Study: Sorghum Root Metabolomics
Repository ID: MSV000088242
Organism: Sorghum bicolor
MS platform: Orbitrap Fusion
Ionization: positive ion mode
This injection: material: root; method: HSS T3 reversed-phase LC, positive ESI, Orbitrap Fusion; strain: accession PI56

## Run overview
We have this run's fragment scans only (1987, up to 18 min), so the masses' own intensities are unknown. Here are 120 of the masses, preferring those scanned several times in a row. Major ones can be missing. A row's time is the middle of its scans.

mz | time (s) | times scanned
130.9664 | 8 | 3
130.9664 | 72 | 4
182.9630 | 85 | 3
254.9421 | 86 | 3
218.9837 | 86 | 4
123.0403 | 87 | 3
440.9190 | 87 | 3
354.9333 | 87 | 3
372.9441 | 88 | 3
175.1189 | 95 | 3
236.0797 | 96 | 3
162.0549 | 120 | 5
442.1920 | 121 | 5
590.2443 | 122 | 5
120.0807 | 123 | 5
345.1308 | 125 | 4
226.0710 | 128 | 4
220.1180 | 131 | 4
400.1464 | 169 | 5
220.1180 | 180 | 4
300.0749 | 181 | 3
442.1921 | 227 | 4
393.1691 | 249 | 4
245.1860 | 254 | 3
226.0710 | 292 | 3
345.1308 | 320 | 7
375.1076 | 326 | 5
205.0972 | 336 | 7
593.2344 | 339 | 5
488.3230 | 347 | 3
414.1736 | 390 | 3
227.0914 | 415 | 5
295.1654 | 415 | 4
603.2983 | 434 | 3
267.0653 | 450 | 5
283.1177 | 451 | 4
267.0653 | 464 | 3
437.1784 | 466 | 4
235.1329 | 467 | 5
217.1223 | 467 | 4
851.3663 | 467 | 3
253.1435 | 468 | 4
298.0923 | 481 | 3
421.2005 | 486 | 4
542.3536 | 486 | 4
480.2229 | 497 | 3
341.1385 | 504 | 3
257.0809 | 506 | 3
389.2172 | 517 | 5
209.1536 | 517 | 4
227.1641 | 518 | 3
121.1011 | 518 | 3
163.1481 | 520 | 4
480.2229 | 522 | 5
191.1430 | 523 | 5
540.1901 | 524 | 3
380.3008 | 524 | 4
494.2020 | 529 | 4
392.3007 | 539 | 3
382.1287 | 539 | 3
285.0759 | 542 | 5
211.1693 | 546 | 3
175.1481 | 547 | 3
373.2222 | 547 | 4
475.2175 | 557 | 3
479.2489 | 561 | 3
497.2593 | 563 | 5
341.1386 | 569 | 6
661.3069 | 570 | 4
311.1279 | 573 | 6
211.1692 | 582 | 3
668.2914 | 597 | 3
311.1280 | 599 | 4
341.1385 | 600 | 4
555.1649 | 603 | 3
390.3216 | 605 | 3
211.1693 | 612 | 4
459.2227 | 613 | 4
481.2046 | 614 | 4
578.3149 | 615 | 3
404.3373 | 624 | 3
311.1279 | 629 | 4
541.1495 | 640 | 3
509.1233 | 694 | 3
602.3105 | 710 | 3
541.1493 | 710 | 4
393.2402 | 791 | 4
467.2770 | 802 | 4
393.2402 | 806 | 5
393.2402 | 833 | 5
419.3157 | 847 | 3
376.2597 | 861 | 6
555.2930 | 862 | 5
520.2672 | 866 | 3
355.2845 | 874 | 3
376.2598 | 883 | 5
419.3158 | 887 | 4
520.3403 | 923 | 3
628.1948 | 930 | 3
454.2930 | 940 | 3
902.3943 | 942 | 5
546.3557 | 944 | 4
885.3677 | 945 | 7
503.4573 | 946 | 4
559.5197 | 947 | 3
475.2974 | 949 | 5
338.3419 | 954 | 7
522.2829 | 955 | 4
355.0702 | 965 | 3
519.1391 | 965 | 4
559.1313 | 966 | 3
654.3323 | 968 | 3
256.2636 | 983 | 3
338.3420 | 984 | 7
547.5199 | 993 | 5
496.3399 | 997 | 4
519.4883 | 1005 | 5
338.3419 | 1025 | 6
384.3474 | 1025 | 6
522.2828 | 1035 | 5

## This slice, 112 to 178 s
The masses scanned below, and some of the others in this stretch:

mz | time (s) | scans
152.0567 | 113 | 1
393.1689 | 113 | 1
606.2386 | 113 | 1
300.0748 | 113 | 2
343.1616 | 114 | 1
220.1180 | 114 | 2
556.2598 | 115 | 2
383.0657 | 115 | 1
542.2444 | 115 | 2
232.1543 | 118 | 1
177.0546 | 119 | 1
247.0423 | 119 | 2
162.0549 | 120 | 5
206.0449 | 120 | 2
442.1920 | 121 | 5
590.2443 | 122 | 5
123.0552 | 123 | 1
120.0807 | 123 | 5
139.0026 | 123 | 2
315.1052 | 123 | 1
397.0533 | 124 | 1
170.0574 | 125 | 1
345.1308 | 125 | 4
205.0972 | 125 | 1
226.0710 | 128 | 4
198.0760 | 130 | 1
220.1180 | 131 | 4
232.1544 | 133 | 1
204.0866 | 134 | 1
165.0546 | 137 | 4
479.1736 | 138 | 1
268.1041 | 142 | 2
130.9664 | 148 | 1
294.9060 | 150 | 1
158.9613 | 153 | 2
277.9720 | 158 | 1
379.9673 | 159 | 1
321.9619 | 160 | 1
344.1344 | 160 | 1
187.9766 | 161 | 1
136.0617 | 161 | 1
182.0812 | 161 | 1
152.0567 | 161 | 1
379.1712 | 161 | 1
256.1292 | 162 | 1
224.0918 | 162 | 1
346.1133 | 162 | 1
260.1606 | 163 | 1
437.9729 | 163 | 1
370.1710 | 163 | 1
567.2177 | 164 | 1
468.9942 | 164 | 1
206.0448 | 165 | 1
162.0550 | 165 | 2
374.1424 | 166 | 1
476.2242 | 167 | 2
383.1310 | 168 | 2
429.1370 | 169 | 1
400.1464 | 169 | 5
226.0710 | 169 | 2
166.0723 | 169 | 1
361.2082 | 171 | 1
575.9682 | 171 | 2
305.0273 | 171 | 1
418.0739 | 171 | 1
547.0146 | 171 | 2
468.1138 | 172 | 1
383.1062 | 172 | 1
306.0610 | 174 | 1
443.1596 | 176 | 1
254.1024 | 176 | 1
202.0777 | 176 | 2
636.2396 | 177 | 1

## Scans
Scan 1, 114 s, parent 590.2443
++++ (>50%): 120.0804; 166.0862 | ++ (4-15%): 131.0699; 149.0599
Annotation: The ion is C26H40NO14+. Class: Carboxylic acids and derivatives.
Fragment ions:
- m/z 120.0804 C8H10N+
- m/z 131.0699 C6H11O3+
- m/z 149.0599 C9H9O2+
- m/z 166.0862 C9H12NO2+

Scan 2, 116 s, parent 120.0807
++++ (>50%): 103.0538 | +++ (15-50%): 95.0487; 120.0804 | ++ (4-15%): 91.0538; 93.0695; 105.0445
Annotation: The ion is C8H10N+.
Fragment ions:
- m/z 91.0538 C7H7+
- m/z 93.0695 C7H9+
- m/z 103.0538 C8H7+
- m/z 120.0804 precursor

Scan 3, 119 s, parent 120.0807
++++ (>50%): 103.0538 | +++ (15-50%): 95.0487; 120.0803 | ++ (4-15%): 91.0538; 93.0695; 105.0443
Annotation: The ion is C8H10N+.
Fragment ions:
- m/z 91.0538 C7H7+
- m/z 93.0695 C7H9+
- m/z 103.0538 C8H7+
- m/z 120.0803 precursor

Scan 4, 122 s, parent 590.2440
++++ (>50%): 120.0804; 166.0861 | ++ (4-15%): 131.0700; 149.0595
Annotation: The ion is C26H40NO14+. Class: Carboxylic acids and derivatives.
Fragment ions:
- m/z 120.0804 C8H10N+
- m/z 131.0700 C6H11O3+
- m/z 149.0595 C9H9O2+
- m/z 166.0861 C9H12NO2+

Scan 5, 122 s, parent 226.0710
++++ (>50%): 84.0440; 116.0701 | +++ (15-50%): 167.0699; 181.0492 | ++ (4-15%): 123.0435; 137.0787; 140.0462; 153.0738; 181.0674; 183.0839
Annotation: Best ion formula, uncertain: C10H12NO5+.
Fragment ions:
- m/z 84.0440 C4H6NO+
- m/z 123.0435 C7H7O2+
- m/z 140.0462 C7H8O3+•
- m/z 167.0699 C9H11O3+
- m/z 181.0492 C9H9O4+

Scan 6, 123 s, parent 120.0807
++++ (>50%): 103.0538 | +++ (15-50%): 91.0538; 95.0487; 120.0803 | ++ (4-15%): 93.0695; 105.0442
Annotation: The ion is C8H10N+.
Fragment ions:
- m/z 91.0538 C7H7+
- m/z 93.0695 C7H9+
- m/z 103.0538 C8H7+
- m/z 120.0803 precursor

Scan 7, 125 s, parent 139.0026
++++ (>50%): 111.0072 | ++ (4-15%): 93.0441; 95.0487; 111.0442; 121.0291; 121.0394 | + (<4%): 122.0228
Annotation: The ion is C6H3O4+.
Fragment ions:
- m/z 111.0072 C5H3O3+

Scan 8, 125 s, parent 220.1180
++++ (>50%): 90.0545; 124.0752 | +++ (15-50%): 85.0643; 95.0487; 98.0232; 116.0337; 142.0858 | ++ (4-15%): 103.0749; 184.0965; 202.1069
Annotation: [M+H]+ of pantothenic acid (C9H17NO5); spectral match. CC(C)(CO)C(O)C(=O)NCCC(=O)O. Belongs to Organic oxygen compounds / Organooxygen compounds.
Fragment ions:
- m/z 85.0643 C5H9O+
- m/z 90.0545 C3H8NO2+
- m/z 95.0487 C6H7O+
- m/z 98.0232 C4H4NO2+
- m/z 116.0337 C4H6NO3+ from *C(=O)NCCC(=O)O
- m/z 124.0752 C7H10NO+
- m/z 142.0858 C7H12NO2+
- m/z 184.0965 C9H14NO3+
- m/z 202.1069 C9H16NO4+

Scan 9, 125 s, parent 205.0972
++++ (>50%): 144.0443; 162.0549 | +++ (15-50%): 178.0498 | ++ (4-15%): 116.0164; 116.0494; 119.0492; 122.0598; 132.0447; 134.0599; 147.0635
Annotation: The ion is C11H13N2O2+.
Fragment ions:
- m/z 116.0494 C8H6N+
- m/z 119.0492 C8H7O+
- m/z 122.0598 C7H8NO+
- m/z 132.0447 C8H6NO+
- m/z 134.0599 C8H8NO+
- m/z 144.0443 C9H6NO+
- m/z 162.0549 C9H8NO2+

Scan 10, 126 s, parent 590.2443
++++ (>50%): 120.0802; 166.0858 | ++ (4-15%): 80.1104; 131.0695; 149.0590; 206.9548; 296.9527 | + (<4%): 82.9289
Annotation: The ion is C26H40NO14+. Class: Carboxylic acids and derivatives.
Fragment ions:
- m/z 120.0802 C8H10N+
- m/z 131.0695 C6H11O3+
- m/z 149.0590 C9H9O2+
- m/z 166.0858 C9H12NO2+

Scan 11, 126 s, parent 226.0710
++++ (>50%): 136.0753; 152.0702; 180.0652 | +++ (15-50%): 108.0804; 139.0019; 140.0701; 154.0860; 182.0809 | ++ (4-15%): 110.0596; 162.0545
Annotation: Ion C10H12NO5+, likely [M+H]+ of C10H11NO5; structure open.
Fragment ions:
- m/z 108.0804 C7H10N+
- m/z 110.0596 C6H8NO+
- m/z 136.0753 C8H10NO+
- m/z 140.0701 C7H10NO2+
- m/z 152.0702 C8H10NO2+
- m/z 154.0860 C8H12NO2+
- m/z 162.0545 C9H8NO2+
- m/z 180.0652 C9H10NO3+
- m/z 182.0809 C9H12NO3+

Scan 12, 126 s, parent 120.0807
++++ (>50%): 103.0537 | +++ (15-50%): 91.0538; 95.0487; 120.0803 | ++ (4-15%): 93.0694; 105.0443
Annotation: The ion is C8H10N+.
Fragment ions:
- m/z 91.0538 C7H7+
- m/z 93.0694 C7H9+
- m/z 103.0537 C8H7+
- m/z 120.0803 precursor

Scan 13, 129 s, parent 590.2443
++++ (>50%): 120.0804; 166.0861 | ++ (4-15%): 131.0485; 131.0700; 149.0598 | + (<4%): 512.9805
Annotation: Ion C26H40NO14+, likely [M+H]+ of C26H39NO14; structure open. Class: Carboxylic acids and derivatives.
Fragment ions:
- m/z 120.0804 C8H10N+
- m/z 131.0485 C9H7O+
- m/z 131.0700 C6H11O3+
- m/z 149.0598 C9H9O2+
- m/z 166.0861 C9H12NO2+

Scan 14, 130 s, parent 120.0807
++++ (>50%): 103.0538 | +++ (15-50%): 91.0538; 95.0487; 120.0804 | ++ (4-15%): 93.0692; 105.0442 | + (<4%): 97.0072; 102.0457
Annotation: The ion is C8H10N+.
Fragment ions:
- m/z 91.0538 C7H7+
- m/z 93.0692 C7H9+
- m/z 103.0538 C8H7+
- m/z 120.0804 precursor

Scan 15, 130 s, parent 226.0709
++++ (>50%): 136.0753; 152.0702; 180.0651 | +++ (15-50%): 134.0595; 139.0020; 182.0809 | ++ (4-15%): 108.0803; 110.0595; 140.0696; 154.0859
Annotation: Ion C10H12NO5+, likely [M+H]+ of C10H11NO5; structure open.
Fragment ions:
- m/z 108.0803 C7H10N+
- m/z 110.0595 C6H8NO+
- m/z 134.0595 C8H8NO+
- m/z 136.0753 C8H10NO+
- m/z 140.0696 C7H10NO2+
- m/z 152.0702 C8H10NO2+
- m/z 154.0859 C8H12NO2+
- m/z 180.0651 C9H10NO3+
- m/z 182.0809 C9H12NO3+

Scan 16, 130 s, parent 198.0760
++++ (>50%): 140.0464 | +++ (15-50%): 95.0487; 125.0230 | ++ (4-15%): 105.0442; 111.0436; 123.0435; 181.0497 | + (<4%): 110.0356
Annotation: The ion is C9H12NO4+.
Fragment ions:
- m/z 95.0487 C6H7O+
- m/z 111.0436 C6H7O2+
- m/z 123.0435 C7H7O2+
- m/z 125.0230 C6H5O3+
- m/z 140.0464 C7H8O3+•
- m/z 181.0497 C9H9O4+

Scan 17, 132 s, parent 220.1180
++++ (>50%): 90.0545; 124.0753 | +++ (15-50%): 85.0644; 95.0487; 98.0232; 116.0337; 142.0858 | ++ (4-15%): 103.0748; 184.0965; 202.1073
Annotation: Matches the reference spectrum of pantothenic acid. Formula C9H17NO5, ion [M+H]+, structure CC(C)(CO)C(O)C(=O)NCCC(=O)O.
Fragment ions:
- m/z 85.0644 C5H9O+
- m/z 90.0545 C3H8NO2+
- m/z 95.0487 C6H7O+
- m/z 98.0232 C4H4NO2+
- m/z 116.0337 C4H6NO3+ from *C(=O)NCCC(=O)O
- m/z 124.0753 C7H10NO+
- m/z 142.0858 C7H12NO2+
- m/z 184.0965 C9H14NO3+
- m/z 202.1073 C9H16NO4+

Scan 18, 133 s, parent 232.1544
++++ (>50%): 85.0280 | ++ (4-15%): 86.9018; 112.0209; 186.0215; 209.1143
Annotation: The ion is C11H22NO4+.
Fragment ions:
- m/z 85.0280 C4H5O2+

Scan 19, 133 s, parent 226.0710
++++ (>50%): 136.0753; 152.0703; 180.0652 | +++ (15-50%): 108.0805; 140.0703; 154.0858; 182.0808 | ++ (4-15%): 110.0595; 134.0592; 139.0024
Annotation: Ion C10H12NO5+, likely [M+H]+ of C10H11NO5; structure open.
Fragment ions:
- m/z 108.0805 C7H10N+
- m/z 110.0595 C6H8NO+
- m/z 134.0592 C8H8NO+
- m/z 136.0753 C8H10NO+
- m/z 140.0703 C7H10NO2+
- m/z 152.0703 C8H10NO2+
- m/z 154.0858 C8H12NO2+
- m/z 180.0652 C9H10NO3+
- m/z 182.0808 C9H12NO3+

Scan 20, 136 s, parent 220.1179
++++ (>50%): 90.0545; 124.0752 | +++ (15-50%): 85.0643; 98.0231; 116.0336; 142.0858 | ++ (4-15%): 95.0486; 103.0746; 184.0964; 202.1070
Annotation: Ion C9H18NO5+, likely [M+H]+ of C9H17NO5; structure open.
Candidates for C9H17NO5 [M+H]+, with the chance of each:
- pantothenic acid, CC(C)(CO)C(O)C(=O)NCCC(=O)O (0.42)
- other (0.58)
Fragment ions:
- m/z 85.0643 C5H9O+
- m/z 90.0545 C3H8NO2+
- m/z 95.0486 C6H7O+
- m/z 98.0231 C4H4NO2+
- m/z 103.0746 C5H11O2+
- m/z 116.0336 C4H6NO3+
- m/z 124.0752 C7H10NO+
- m/z 142.0858 C7H12NO2+
- m/z 184.0964 C9H14NO3+
- m/z 202.1070 C9H16NO4+

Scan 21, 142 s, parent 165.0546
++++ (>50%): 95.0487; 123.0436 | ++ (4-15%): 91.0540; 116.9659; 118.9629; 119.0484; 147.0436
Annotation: The ion is C9H9O3+.
Fragment ions:
- m/z 91.0540 C7H7+
- m/z 95.0487 C6H7O+
- m/z 119.0484 C8H7O+
- m/z 123.0436 C7H7O2+
- m/z 147.0436 C9H7O2+

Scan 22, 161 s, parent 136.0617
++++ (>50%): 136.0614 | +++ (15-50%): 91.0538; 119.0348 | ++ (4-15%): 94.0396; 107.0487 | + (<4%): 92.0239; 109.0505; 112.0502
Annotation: The ion is C5H6N5+. Class: Imidazopyrimidines.
Fragment ions:
- m/z 92.0239 C4H2N3+
- m/z 94.0396 C4H4N3+
- m/z 109.0505 C4H5N4+
- m/z 119.0348 C5H3N4+
- m/z 136.0614 precursor

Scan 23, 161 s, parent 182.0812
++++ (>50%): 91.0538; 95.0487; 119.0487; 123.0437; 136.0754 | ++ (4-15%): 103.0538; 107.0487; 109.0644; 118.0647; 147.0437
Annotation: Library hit: Tyrosine; C9H11NO3; [M+H]+; NC(Cc1ccc(O)cc1)C(=O)O. Compound class: Organic acids and derivatives > Carboxylic acids and derivatives.
Fragment ions:
- m/z 91.0538 C7H7+ benzyl/tropylium
- m/z 95.0487 C6H7O+ from *c1ccc(O)cc1
- m/z 103.0538 C8H7+
- m/z 118.0647 C8H8N+
- m/z 119.0487 C8H7O+
- m/z 123.0437 C7H7O2+
- m/z 136.0754 C8H10NO+ tyrosine immonium
- m/z 147.0437 C9H7O2+

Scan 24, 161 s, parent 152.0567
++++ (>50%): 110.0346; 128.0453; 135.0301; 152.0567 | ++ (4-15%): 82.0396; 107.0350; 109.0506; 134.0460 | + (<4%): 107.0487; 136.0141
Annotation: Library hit: guanine; C5H5N5O; [M+H]+; Nc1nc(=O)c2[nH]cnc2[nH]1. Compound class: Organoheterocyclic compounds / Imidazopyrimidines.
Fragment ions:
- m/z 109.0506 C4H5N4+
- m/z 110.0346 C4H4N3O+
- m/z 134.0460 C5H4N5+
- m/z 135.0301 C5H3N4O+
- m/z 152.0567 precursor

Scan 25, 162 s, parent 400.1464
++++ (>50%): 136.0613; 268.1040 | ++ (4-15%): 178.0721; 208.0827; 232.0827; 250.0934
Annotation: Ion C15H22N5O8+, likely [M+H]+ of C15H21N5O8; structure open.
Candidates for C15H21N5O8 [M+H]+, with the chance of each:
- OCC1OC(Nc2ncnc3c2ncn3C2OC(CO)C(O)C2O)C(O)C1O (0.15)
- Nc1ncnc2c1ncn2C1OC(COC2OC(CO)C(O)C2O)C(O)C1O (0.04)
- other (0.81)
Fragment ions:
- m/z 136.0613 C5H6N5+
- m/z 178.0721 C7H8N5O+
- m/z 208.0827 C8H10N5O2+
- m/z 232.0827 C10H10N5O2+
- m/z 250.0934 C10H12N5O3+
- m/z 268.1040 C10H14N5O4+

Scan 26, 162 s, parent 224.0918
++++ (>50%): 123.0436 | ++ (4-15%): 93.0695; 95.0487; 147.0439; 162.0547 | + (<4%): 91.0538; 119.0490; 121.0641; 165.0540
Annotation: The ion is C11H14NO4+.
Fragment ions:
- m/z 93.0695 C7H9+
- m/z 95.0487 C6H7O+
- m/z 123.0436 C7H7O2+
- m/z 147.0439 C9H7O2+
- m/z 162.0547 C9H8NO2+

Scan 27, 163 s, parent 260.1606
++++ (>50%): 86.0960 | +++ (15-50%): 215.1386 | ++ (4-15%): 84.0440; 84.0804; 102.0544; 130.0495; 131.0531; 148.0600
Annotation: Ion C11H22N3O4+, likely [M+H]+ of C11H21N3O4; structure open. Class: Carboxylic acids and derivatives.
Candidates for C11H21N3O4 [M+H]+, with the chance of each:
- leucyl-glutamine, CC(C)CC(N)C(=O)NC(CCC(N)=O)C(=O)O (0.13)
- Isoleucyl-Gamma-glutamate, CCC(C)C(N)C(=O)NC(=O)CCC(N)C(=O)O (0.04)
- Leucyl-Gamma-glutamate, CC(C)CC(N)C(=O)NC(=O)CCC(N)C(=O)O (0.03)
- other (0.80)
Fragment ions:
- m/z 84.0440 C4H6NO+
- m/z 84.0804 C5H10N+
- m/z 86.0960 C5H12N+
- m/z 102.0544 C4H8NO2+
- m/z 130.0495 C5H8NO3+
- m/z 148.0600 C5H10NO4+
- m/z 215.1386 C10H19N2O3+

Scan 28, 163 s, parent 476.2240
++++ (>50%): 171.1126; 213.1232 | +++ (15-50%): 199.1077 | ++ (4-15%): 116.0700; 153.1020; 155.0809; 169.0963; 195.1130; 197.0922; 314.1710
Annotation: Ion C20H34N3O10+, likely [M+H]+ of C20H33N3O10; structure open.
Candidates for C20H33N3O10 [M+H]+, with the chance of each:
- CC(OC1OC(CO)C(O)C(O)C1O)C(N)C(=O)N1CCCC1C(=O)N1CCCC1C(=O)O (in silico) (0.16)
- other (0.84)
Fragment ions:
- m/z 116.0700 C5H10NO2+
- m/z 153.1020 C8H13N2O+
- m/z 155.0809 C7H11N2O2+
- m/z 169.0963 C8H13N2O2+
- m/z 171.1126 C8H15N2O2+
- m/z 195.1130 C10H15N2O2+
- m/z 197.0922 C9H13N2O3+
- m/z 199.1077 C9H15N2O3+
- m/z 213.1232 C10H17N2O3+
- m/z 314.1710 C14H24N3O5+

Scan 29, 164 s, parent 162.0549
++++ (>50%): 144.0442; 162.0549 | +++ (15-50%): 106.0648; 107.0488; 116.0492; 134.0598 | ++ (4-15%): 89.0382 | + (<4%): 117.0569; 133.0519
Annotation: The ion is C9H8NO2+.
Fragment ions:
- m/z 89.0382 C7H5+
- m/z 106.0648 C7H8N+
- m/z 107.0488 C7H7O+
- m/z 116.0492 C8H6N+
- m/z 134.0598 C8H8NO+
- m/z 144.0442 C9H6NO+
- m/z 162.0549 precursor

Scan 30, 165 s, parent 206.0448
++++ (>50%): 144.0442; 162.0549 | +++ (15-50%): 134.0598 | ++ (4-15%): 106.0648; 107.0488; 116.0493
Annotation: Ion C10H8NO4+, likely [M+H]+ of C10H7NO4; structure open. Class: Quinolines and derivatives.
Fragment ions:
- m/z 106.0648 C7H8N+
- m/z 107.0488 C7H7O+
- m/z 116.0493 C8H6N+
- m/z 134.0598 C8H8NO+
- m/z 144.0442 C9H6NO+
- m/z 162.0549 C9H8NO2+

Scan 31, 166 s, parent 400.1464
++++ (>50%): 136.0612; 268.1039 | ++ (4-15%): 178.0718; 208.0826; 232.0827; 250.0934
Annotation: Ion C15H22N5O8+, likely [M+H]+ of C15H21N5O8; structure open.
Candidates for C15H21N5O8 [M+H]+, with the chance of each:
- OCC1OC(Nc2ncnc3c2ncn3C2OC(CO)C(O)C2O)C(O)C1O (0.15)
- Nc1ncnc2c1ncn2C1OC(COC2OC(CO)C(O)C2O)C(O)C1O (0.04)
- other (0.81)
Fragment ions:
- m/z 136.0612 C5H6N5+
- m/z 178.0718 C7H8N5O+
- m/z 208.0826 C8H10N5O2+
- m/z 232.0827 C10H10N5O2+
- m/z 250.0934 C10H12N5O3+
- m/z 268.1039 C10H14N5O4+

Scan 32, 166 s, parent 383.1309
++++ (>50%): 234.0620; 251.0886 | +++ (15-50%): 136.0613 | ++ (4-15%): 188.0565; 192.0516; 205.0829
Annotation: Ion C14H19N6O7+, likely [M+H]+ of C14H18N6O7; structure open.
Candidates for C14H18N6O7 [M+H]+, with the chance of each:
- NC(=O)CC(Nc1ncnc2c1ncn2C1OC(CO)C(O)C1O)C(=O)O (in silico) (0.20)
- NC(CC(=O)O)C(=O)Nc1ncnc2c1ncn2C1OC(CO)C(O)C1O (0.05)
- other (0.75)
Fragment ions:
- m/z 136.0613 C5H6N5+
- m/z 188.0565 C8H6N5O+
- m/z 192.0516 C7H6N5O2+
- m/z 205.0829 C8H9N6O+
- m/z 234.0620 C9H8N5O3+
- m/z 251.0886 C9H11N6O3+

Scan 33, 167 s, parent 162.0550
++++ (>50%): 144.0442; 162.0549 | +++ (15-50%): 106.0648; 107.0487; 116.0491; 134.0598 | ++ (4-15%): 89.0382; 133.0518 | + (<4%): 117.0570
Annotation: The ion is C9H8NO2+. Class: Quinolines and derivatives.
Fragment ions:
- m/z 89.0382 C7H5+
- m/z 106.0648 C7H8N+
- m/z 107.0487 C7H7O+
- m/z 116.0491 C8H6N+
- m/z 134.0598 C8H8NO+
- m/z 144.0442 C9H6NO+
- m/z 162.0549 precursor

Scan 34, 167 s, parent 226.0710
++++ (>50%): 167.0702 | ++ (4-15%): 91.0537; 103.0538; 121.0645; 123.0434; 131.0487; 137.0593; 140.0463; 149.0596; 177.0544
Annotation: Best ion formula, uncertain: C10H12NO5+.
Fragment ions:
- m/z 91.0537 C7H7+
- m/z 103.0538 C8H7+
- m/z 121.0645 C8H9O+
- m/z 123.0434 C7H7O2+
- m/z 131.0487 C9H7O+
- m/z 137.0593 C8H9O2+
- m/z 149.0596 C9H9O2+
- m/z 167.0702 C9H11O3+

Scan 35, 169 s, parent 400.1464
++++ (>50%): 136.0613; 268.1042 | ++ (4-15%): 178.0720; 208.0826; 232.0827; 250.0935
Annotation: Ion C15H22N5O8+, likely [M+H]+ of C15H21N5O8; structure open.
Candidates for C15H21N5O8 [M+H]+, with the chance of each:
- OCC1OC(Nc2ncnc3c2ncn3C2OC(CO)C(O)C2O)C(O)C1O (0.15)
- Nc1ncnc2c1ncn2C1OC(COC2OC(CO)C(O)C2O)C(O)C1O (0.04)
- other (0.81)
Fragment ions:
- m/z 136.0613 C5H6N5+
- m/z 178.0720 C7H8N5O+
- m/z 208.0826 C8H10N5O2+
- m/z 232.0827 C10H10N5O2+
- m/z 250.0935 C10H12N5O3+

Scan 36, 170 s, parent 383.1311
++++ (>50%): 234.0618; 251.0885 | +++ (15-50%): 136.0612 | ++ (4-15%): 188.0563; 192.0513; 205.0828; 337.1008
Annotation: Ion C14H19N6O7+, likely [M+H]+ of C14H18N6O7; structure open.
Candidates for C14H18N6O7 [M+H]+, with the chance of each:
- NC(=O)CC(Nc1ncnc2c1ncn2C1OC(CO)C(O)C1O)C(=O)O (in silico) (0.20)
- NC(CC(=O)O)C(=O)Nc1ncnc2c1ncn2C1OC(CO)C(O)C1O (0.05)
- other (0.75)
Fragment ions:
- m/z 136.0612 C5H6N5+
- m/z 188.0563 C8H6N5O+
- m/z 192.0513 C7H6N5O2+
- m/z 205.0828 C8H9N6O+
- m/z 234.0618 C9H8N5O3+
- m/z 251.0885 C9H11N6O3+
- m/z 337.1008 C13H15N5O6+•

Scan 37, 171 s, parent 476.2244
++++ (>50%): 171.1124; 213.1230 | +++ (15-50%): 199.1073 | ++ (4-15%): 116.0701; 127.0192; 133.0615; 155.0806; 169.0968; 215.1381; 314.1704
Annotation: Ion C20H34N3O10+, likely [M+H]+ of C20H33N3O10; structure open.
Candidates for C20H33N3O10 [M+H]+, with the chance of each:
- CC(OC1OC(CO)C(O)C(O)C1O)C(N)C(=O)N1CCCC1C(=O)N1CCCC1C(=O)O (in silico) (0.16)
- other (0.84)
Fragment ions:
- m/z 116.0701 C5H10NO2+
- m/z 155.0806 C7H11N2O2+
- m/z 169.0968 C8H13N2O2+
- m/z 171.1124 C8H15N2O2+
- m/z 199.1073 C9H15N2O3+
- m/z 213.1230 C10H17N2O3+
- m/z 215.1381 C10H19N2O3+
- m/z 314.1704 C14H24N3O5+

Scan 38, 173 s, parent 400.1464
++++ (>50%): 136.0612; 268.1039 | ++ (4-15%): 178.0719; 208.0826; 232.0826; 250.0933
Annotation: Ion C15H22N5O8+, likely [M+H]+ of C15H21N5O8; structure open.
Candidates for C15H21N5O8 [M+H]+, with the chance of each:
- OCC1OC(Nc2ncnc3c2ncn3C2OC(CO)C(O)C2O)C(O)C1O (0.15)
- Nc1ncnc2c1ncn2C1OC(COC2OC(CO)C(O)C2O)C(O)C1O (0.04)
- other (0.81)
Fragment ions:
- m/z 136.0612 C5H6N5+
- m/z 178.0719 C7H8N5O+
- m/z 208.0826 C8H10N5O2+
- m/z 232.0826 C10H10N5O2+
- m/z 250.0933 C10H12N5O3+
- m/z 268.1039 C10H14N5O4+

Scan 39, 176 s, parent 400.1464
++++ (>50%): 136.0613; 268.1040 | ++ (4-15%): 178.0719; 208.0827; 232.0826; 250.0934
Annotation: Ion C15H22N5O8+, likely [M+H]+ of C15H21N5O8; structure open.
Candidates for C15H21N5O8 [M+H]+, with the chance of each:
- OCC1OC(Nc2ncnc3c2ncn3C2OC(CO)C(O)C2O)C(O)C1O (0.15)
- Nc1ncnc2c1ncn2C1OC(COC2OC(CO)C(O)C2O)C(O)C1O (0.04)
- other (0.81)
Fragment ions:
- m/z 136.0613 C5H6N5+
- m/z 178.0719 C7H8N5O+
- m/z 208.0827 C8H10N5O2+
- m/z 232.0826 C10H10N5O2+
- m/z 250.0934 C10H12N5O3+
- m/z 268.1040 C10H14N5O4+

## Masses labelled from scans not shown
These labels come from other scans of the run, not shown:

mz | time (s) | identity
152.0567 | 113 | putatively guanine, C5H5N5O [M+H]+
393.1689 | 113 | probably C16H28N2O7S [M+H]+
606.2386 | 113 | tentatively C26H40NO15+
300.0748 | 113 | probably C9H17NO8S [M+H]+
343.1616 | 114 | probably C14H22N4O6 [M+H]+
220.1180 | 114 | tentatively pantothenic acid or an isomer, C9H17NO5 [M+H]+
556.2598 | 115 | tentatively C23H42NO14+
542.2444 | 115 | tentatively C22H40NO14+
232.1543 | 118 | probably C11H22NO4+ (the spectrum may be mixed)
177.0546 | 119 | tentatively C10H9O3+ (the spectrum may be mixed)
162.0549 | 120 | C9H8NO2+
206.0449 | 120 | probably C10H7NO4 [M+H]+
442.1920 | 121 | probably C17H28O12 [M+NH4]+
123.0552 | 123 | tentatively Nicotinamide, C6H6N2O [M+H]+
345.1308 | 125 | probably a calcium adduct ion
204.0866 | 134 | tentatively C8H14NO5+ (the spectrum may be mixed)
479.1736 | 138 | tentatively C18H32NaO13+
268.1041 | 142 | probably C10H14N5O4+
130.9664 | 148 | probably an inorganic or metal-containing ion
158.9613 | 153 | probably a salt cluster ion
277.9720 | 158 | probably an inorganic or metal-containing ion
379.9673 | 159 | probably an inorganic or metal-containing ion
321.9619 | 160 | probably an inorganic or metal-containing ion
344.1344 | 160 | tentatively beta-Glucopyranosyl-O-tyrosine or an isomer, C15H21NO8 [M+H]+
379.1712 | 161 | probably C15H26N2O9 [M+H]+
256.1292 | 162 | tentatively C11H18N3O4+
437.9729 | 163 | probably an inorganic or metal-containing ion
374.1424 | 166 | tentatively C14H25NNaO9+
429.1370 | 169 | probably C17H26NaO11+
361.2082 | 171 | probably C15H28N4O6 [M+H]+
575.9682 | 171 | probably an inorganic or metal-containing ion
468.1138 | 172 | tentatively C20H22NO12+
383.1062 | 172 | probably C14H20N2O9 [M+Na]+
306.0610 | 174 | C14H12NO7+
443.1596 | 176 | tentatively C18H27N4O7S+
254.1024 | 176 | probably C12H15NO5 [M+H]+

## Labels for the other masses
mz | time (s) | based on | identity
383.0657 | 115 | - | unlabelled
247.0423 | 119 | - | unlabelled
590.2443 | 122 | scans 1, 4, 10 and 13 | probably C26H39NO14 [M+H]+
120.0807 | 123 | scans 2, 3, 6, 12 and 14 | C8H10N+
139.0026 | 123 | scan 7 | C6H3O4+
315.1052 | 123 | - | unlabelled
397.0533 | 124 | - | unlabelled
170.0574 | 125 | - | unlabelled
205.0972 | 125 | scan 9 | C11H13N2O2+
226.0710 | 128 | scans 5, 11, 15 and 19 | probably C10H11NO5 [M+H]+
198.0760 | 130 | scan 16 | C9H12NO4+
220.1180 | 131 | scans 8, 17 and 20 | putatively pantothenic acid, C9H17NO5 [M+H]+
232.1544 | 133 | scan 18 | C11H22NO4+
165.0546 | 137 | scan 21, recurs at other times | C9H9O3+ (perhaps background, or a peak's tail)
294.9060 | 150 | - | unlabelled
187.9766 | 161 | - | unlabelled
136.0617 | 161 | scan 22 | C5H6N5+
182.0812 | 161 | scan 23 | putatively Tyrosine, C9H11NO3 [M+H]+
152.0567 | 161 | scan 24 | putatively guanine, C5H5N5O [M+H]+
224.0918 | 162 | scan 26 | C11H14NO4+
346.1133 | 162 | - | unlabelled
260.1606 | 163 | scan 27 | probably C11H21N3O4 [M+H]+
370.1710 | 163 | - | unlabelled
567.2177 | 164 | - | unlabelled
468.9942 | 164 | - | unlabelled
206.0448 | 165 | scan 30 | probably C10H7NO4 [M+H]+
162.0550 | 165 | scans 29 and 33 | C9H8NO2+
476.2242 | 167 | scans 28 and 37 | probably C20H33N3O10 [M+H]+
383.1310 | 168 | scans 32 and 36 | probably C14H18N6O7 [M+H]+
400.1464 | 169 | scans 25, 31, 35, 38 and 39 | probably C15H21N5O8 [M+H]+
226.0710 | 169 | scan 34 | tentatively C10H12NO5+
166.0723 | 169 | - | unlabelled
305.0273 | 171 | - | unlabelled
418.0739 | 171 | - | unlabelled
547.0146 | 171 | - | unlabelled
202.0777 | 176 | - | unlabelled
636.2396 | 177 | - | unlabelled